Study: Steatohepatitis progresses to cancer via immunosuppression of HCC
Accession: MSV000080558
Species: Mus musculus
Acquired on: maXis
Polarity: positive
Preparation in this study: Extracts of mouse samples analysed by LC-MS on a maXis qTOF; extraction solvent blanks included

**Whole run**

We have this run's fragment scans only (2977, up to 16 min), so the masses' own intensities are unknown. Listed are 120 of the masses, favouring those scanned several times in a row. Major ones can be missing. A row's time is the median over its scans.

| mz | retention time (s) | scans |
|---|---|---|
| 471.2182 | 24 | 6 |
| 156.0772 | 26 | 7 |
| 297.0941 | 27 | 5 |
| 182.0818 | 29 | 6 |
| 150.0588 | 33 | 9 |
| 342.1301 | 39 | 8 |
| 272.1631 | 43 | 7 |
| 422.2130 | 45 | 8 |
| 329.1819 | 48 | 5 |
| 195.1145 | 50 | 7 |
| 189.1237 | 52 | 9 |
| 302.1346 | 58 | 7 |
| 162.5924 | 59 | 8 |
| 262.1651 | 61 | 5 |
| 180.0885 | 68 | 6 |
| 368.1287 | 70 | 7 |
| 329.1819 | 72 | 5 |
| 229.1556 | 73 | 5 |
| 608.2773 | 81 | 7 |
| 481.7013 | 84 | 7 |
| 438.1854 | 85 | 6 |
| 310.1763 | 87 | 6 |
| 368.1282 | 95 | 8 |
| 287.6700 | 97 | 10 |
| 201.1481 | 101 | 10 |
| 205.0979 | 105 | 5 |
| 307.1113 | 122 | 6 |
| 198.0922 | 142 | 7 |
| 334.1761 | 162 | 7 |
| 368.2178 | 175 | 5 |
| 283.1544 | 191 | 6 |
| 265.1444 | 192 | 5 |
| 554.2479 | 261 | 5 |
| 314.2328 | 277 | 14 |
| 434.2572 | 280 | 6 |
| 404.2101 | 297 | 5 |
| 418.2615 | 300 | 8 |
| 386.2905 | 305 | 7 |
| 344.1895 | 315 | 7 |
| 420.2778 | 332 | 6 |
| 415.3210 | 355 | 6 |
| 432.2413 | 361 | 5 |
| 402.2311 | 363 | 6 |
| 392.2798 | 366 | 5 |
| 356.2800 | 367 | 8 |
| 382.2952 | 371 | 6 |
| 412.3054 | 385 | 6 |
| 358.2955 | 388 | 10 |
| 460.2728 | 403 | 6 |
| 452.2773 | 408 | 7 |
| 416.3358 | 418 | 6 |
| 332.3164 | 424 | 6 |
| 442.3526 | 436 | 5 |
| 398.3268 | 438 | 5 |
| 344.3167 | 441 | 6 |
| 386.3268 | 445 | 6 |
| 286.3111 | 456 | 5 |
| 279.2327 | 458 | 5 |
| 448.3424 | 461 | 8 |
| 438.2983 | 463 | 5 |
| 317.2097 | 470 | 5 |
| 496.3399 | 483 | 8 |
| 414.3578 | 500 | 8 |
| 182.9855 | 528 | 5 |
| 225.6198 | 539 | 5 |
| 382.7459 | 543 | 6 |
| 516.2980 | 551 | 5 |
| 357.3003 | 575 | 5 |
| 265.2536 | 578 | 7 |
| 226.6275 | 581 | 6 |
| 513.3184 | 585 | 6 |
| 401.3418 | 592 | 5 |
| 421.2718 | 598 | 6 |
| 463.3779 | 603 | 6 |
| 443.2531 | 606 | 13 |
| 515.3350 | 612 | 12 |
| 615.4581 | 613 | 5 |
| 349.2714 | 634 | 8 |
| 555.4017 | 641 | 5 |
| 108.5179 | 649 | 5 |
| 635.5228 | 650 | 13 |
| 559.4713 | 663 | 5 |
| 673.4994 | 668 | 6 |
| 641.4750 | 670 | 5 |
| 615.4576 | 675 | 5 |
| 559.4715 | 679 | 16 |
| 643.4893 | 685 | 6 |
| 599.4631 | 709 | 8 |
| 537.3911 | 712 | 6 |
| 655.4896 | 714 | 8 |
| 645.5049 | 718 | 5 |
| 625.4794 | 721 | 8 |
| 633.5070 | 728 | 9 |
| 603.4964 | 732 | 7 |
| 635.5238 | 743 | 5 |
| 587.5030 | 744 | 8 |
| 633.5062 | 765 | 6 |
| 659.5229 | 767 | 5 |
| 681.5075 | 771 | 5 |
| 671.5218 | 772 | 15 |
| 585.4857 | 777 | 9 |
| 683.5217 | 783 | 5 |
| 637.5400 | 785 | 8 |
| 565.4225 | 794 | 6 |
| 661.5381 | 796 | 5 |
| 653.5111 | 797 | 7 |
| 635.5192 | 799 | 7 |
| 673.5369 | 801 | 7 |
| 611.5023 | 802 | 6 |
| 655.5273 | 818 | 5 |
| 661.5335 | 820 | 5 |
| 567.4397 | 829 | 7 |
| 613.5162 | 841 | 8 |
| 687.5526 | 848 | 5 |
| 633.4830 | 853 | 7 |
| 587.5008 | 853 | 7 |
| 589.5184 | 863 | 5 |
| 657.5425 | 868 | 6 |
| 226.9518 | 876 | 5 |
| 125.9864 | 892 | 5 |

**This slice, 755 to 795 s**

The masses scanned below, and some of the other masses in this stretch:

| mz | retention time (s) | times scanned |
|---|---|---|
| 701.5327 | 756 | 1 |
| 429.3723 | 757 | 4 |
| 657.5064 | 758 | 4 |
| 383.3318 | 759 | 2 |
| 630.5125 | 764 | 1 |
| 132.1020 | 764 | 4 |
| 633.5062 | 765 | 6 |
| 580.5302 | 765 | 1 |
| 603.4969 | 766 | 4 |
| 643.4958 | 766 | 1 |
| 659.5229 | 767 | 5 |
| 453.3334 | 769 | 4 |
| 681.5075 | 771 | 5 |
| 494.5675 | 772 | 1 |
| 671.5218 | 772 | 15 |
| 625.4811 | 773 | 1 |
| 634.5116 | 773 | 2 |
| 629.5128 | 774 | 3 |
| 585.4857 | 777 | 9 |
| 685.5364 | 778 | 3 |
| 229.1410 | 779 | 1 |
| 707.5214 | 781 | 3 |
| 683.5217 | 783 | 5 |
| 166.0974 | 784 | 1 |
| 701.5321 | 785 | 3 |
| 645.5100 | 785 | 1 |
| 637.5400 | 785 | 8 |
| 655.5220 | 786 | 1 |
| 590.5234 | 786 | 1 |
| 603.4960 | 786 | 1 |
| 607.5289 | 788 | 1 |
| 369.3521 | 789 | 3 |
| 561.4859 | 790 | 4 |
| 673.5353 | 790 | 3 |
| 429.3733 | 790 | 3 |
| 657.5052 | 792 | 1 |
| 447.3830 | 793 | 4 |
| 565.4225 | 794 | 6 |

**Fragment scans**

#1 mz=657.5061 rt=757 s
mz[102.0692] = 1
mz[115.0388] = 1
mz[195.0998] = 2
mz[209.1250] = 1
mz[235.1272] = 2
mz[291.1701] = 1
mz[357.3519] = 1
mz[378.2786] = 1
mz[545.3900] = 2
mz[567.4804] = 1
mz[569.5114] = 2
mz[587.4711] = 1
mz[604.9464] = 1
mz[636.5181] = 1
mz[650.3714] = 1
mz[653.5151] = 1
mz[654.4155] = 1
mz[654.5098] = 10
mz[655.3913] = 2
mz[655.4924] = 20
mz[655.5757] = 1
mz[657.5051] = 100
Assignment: Tentative composition C39H70NaO6+. A better scan would help confirm this.

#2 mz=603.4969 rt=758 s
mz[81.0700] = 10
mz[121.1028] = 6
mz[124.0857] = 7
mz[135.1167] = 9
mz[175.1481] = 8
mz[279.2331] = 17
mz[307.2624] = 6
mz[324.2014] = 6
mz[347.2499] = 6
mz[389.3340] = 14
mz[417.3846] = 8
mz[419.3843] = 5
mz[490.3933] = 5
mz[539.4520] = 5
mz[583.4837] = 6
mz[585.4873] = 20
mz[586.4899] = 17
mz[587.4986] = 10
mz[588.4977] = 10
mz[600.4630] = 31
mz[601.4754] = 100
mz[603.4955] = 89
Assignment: Tentative composition C38H67O5+.

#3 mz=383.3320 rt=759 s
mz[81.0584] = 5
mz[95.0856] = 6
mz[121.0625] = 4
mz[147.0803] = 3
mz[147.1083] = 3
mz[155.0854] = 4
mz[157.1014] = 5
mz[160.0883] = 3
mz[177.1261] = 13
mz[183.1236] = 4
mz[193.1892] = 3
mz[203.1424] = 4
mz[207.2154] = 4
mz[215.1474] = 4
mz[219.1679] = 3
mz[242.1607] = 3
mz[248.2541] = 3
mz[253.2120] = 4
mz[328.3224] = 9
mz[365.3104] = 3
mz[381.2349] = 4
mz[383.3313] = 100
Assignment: Tentative composition C27H43O+. A better scan would help confirm this.

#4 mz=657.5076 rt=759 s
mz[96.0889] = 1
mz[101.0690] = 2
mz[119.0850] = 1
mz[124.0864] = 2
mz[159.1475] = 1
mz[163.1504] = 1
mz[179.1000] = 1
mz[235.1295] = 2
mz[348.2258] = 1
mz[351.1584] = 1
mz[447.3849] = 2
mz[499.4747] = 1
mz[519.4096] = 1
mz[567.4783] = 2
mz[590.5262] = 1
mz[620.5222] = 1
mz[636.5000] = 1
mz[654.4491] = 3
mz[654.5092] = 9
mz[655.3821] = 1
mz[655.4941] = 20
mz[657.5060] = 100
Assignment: Tentative composition C39H70NaO6+. A better scan would help confirm this.

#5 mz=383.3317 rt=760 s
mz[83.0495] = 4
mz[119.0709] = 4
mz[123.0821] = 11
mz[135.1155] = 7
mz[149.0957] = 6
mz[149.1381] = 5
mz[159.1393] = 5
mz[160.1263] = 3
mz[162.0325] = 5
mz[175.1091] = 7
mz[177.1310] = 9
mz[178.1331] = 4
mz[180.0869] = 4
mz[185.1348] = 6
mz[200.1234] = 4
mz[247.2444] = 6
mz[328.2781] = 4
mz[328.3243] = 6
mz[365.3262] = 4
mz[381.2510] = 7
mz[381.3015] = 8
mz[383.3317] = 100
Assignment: Tentative composition C27H43O+.

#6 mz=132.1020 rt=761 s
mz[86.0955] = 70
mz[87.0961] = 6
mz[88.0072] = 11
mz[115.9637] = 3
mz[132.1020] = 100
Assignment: [M+H]+ of C6H13NO2; a weak lead is Leucine, CC(C)CC(N)C(=O)O or something close to it. Confidence 0.64. Class: Carboxylic acids and derivatives.
Peaks: 86.0955 = C5H12N+ loss of CH2O2 | 132.1020 = C6H14NO2+ precursor

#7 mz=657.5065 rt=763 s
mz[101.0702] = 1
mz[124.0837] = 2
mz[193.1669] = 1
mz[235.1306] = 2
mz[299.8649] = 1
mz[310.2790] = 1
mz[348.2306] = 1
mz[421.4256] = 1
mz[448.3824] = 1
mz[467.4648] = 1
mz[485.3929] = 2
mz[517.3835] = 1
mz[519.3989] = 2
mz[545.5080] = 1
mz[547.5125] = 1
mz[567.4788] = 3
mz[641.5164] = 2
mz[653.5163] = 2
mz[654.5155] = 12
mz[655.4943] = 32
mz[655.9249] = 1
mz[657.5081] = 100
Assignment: Tentative composition C39H70NaO6+. A better scan would help confirm this.

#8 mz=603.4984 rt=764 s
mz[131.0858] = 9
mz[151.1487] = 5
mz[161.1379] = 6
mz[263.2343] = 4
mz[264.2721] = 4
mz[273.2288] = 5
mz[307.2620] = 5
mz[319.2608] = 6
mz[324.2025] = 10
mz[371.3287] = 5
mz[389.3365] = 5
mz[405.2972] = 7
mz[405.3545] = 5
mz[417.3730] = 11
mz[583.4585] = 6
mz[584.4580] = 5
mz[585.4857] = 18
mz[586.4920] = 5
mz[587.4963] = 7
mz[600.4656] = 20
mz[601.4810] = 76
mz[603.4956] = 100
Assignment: The ion is C38H67O5+.

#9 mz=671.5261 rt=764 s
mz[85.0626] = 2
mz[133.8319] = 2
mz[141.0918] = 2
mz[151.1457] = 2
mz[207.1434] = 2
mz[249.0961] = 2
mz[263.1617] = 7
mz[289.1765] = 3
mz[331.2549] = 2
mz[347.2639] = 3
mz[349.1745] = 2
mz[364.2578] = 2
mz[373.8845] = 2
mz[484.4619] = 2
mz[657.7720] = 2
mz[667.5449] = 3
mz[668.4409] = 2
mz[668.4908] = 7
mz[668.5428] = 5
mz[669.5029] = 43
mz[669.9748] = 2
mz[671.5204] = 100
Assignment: Tentative composition C42H71O6+. A better scan would help confirm this.

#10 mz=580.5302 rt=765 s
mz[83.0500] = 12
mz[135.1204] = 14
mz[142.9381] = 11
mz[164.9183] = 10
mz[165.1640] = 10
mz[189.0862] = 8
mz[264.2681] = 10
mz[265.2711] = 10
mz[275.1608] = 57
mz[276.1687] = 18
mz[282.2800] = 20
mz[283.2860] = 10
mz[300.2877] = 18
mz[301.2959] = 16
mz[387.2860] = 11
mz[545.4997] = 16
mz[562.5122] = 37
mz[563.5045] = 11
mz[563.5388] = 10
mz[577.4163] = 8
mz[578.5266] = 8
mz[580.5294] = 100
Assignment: Tentative composition C36H70NO4+.

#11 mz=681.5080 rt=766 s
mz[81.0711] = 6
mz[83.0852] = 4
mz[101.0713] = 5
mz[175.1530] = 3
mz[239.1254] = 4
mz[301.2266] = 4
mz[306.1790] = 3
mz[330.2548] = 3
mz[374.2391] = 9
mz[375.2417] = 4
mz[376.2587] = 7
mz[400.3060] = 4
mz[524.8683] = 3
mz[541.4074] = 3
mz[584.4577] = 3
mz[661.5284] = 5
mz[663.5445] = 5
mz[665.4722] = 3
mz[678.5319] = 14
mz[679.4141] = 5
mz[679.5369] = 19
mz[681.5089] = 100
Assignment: Low-mass fragments fit 101.0713 C4H9N2O+, 83.0852 C6H11+, 81.0711 C6H9+.

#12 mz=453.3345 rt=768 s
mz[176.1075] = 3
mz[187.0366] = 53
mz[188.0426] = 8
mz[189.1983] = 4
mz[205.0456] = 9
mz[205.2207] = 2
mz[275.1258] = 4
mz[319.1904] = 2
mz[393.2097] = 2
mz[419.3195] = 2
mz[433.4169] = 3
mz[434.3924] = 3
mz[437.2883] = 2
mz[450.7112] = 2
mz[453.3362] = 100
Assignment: Tentative composition C30H45O3+. A better scan would help confirm this.

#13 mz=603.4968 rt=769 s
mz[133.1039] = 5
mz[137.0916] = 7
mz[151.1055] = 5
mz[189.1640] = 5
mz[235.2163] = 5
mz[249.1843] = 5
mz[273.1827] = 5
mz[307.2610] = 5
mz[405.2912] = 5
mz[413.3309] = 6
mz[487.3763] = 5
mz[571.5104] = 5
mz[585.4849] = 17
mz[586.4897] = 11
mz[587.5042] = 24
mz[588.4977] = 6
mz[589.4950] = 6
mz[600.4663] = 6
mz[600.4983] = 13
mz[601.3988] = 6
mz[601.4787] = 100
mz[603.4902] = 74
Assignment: Formula candidates: C36H68NaO5+ 0.11. Mass differences fit H2O to 585.4849.

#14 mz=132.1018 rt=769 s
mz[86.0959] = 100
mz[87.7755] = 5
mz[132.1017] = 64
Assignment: Ion C6H14NO2+, likely [M+H]+ of C6H13NO2; structure open. Confidence 0.84. Class: Carboxylic acids and derivatives. A better scan would help confirm this.
Ranked candidates for C6H13NO2 [M+H]+: Leucine, CC(C)CC(N)C(=O)O, p=45% | Isoleucine, CCC(C)C(N)C(=O)O, p=7% | not listed, p=48%
Peaks: 86.0959 = C5H12N+ loss of CH2O2 | 132.1017 = C6H14NO2+ precursor

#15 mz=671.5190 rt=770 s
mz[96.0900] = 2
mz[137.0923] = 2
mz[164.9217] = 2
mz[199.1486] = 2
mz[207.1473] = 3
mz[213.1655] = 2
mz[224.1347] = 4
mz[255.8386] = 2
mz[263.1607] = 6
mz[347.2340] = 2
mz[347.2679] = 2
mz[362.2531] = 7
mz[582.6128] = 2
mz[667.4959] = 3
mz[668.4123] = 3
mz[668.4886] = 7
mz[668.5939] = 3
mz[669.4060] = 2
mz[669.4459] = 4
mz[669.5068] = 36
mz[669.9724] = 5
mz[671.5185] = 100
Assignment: Formula candidates: C37H71N2O8+ 0.13.

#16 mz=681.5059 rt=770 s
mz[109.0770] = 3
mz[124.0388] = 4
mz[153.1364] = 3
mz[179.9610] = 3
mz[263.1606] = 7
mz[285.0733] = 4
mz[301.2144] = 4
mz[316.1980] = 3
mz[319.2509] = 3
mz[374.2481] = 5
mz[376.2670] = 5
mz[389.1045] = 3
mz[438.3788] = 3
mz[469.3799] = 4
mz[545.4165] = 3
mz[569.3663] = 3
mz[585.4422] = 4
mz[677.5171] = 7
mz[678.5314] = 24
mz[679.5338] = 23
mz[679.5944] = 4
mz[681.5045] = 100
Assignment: Tentative composition C36H74O9P+. Another ion of the same compound would help confirm this.

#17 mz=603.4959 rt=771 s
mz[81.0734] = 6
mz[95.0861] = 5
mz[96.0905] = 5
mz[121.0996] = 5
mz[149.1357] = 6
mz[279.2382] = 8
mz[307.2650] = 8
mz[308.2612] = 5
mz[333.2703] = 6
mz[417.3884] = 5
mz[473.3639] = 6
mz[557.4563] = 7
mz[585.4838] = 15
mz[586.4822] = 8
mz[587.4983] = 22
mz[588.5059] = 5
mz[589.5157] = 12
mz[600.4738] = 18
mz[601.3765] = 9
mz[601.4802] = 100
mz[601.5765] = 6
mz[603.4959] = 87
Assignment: Tentative composition C38H67O5+.

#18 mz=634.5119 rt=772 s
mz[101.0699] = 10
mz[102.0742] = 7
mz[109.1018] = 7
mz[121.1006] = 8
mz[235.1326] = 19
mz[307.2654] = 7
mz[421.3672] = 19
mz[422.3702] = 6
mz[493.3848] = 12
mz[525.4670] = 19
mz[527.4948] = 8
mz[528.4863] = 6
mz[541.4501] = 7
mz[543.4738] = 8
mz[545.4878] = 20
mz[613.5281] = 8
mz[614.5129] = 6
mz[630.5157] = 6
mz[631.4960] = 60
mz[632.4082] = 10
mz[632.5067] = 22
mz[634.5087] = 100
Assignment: Low-mass fragments fit 109.1018 C8H13+.

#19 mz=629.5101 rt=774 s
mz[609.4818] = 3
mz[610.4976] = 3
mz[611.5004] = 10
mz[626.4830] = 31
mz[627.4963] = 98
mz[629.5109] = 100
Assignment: Tentative composition C38H70NaO5+.

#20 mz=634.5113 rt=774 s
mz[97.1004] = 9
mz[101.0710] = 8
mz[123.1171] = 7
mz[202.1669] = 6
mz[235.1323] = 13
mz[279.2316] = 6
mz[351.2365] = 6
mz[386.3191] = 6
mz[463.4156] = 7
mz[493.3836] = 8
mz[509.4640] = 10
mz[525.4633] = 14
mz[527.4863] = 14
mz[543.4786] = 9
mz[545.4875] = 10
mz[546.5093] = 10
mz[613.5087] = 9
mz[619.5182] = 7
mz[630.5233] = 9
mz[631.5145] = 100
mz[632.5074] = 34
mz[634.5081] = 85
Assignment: Low-mass fragments fit 123.1171 C9H15+, 101.0710 C4H9N2O+, 97.1004 C7H13+.

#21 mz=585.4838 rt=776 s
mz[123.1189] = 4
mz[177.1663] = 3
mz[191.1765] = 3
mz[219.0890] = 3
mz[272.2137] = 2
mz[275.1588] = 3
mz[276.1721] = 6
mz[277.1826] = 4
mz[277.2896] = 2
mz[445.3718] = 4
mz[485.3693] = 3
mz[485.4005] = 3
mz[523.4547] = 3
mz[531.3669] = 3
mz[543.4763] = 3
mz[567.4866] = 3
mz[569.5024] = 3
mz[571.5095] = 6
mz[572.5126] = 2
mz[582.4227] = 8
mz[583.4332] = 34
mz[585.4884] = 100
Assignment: Tentative composition C38H65O4+. A better scan would help confirm this.

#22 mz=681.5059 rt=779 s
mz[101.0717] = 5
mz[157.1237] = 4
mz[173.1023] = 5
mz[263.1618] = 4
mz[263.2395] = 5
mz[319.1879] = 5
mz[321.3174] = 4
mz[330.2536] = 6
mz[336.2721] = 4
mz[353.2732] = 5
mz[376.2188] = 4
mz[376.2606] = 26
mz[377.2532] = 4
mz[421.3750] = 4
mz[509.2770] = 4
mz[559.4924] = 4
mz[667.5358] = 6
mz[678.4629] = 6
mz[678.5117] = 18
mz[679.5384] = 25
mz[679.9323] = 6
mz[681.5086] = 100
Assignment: Low-mass fragments fit 173.1023 C6H13N4O2+, 101.0717 C4H9N2O+.

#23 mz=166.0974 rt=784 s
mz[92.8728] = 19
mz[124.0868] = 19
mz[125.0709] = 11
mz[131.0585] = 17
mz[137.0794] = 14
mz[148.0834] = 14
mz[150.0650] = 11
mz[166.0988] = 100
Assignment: The ion is C8H12N3O+. A better scan would help confirm this.

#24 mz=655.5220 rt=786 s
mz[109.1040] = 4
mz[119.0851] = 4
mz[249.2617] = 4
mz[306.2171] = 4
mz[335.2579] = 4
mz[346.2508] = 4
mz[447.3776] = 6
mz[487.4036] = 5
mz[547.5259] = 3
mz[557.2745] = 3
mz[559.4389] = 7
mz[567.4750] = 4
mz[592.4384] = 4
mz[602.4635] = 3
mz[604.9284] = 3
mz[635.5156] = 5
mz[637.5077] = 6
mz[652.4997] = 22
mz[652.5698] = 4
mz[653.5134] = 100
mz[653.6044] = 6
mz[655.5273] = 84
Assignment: Tentative composition C37H71N2O7+. A better scan would help confirm this.

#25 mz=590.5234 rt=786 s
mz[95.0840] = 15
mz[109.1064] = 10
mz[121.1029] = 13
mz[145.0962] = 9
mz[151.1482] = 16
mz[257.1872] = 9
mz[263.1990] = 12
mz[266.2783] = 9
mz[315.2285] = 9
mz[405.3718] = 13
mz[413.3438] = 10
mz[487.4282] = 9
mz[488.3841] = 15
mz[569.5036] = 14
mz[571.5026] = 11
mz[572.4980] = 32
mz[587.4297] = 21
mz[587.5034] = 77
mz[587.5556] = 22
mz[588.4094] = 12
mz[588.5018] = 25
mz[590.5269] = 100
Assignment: Low-mass fragments fit 151.1482 C11H19+, 145.0962 C6H13N2O2+.

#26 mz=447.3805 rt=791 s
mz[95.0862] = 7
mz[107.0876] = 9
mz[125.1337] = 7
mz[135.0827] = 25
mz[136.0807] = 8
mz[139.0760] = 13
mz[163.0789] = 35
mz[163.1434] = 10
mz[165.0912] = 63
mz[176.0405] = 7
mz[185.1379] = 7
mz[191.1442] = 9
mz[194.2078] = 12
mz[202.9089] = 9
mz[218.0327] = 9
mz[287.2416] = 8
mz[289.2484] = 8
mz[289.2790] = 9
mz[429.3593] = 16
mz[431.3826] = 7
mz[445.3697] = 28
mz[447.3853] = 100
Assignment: The ion is C29H51O3+. A better scan would help confirm this.

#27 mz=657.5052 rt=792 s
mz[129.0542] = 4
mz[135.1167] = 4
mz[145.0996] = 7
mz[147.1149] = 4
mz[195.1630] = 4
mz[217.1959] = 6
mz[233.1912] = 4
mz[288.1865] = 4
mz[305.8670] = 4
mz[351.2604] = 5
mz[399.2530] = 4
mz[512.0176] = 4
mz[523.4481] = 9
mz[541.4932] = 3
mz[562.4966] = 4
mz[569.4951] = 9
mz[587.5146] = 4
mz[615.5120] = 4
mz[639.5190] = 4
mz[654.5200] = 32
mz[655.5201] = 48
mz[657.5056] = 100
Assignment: Low-mass fragments fit 135.1167 C10H15+.

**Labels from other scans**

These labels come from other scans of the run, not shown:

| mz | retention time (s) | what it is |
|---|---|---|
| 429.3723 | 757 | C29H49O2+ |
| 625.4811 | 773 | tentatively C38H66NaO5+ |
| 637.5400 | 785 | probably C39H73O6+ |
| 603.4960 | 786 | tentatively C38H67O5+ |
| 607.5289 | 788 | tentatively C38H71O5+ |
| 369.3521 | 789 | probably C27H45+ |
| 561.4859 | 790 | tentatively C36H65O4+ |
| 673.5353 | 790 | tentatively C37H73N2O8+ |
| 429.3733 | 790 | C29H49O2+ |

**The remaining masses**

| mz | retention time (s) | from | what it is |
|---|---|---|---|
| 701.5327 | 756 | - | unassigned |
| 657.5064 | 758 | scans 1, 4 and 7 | tentatively C39H70NaO6+ |
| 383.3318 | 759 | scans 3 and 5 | tentatively C27H43O+ |
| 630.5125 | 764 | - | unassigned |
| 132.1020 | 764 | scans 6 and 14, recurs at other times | tentatively Leucine or an isomer, C6H13NO2 [M+H]+ (perhaps background, or a peak's tail) |
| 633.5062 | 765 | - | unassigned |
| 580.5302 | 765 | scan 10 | tentatively C36H70NO4+ |
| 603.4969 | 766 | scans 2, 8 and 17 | tentatively C38H67O5+ |
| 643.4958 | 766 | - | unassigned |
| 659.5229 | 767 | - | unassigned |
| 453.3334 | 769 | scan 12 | tentatively C30H45O3+ |
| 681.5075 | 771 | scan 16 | tentatively C36H74O9P+ |
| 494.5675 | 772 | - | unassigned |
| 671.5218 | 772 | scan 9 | tentatively C42H71O6+ |
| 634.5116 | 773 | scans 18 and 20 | unassigned |
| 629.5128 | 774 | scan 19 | tentatively C38H70NaO5+ |
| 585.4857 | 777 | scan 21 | tentatively C38H65O4+ |
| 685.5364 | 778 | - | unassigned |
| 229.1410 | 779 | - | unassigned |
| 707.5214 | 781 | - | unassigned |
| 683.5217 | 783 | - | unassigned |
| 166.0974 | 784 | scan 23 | probably C8H12N3O+ |
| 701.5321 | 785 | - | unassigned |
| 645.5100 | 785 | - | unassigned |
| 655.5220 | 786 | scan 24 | tentatively C37H71N2O7+ |
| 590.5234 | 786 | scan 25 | unassigned |
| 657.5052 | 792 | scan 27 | unassigned |
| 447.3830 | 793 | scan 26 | probably C29H51O3+ |
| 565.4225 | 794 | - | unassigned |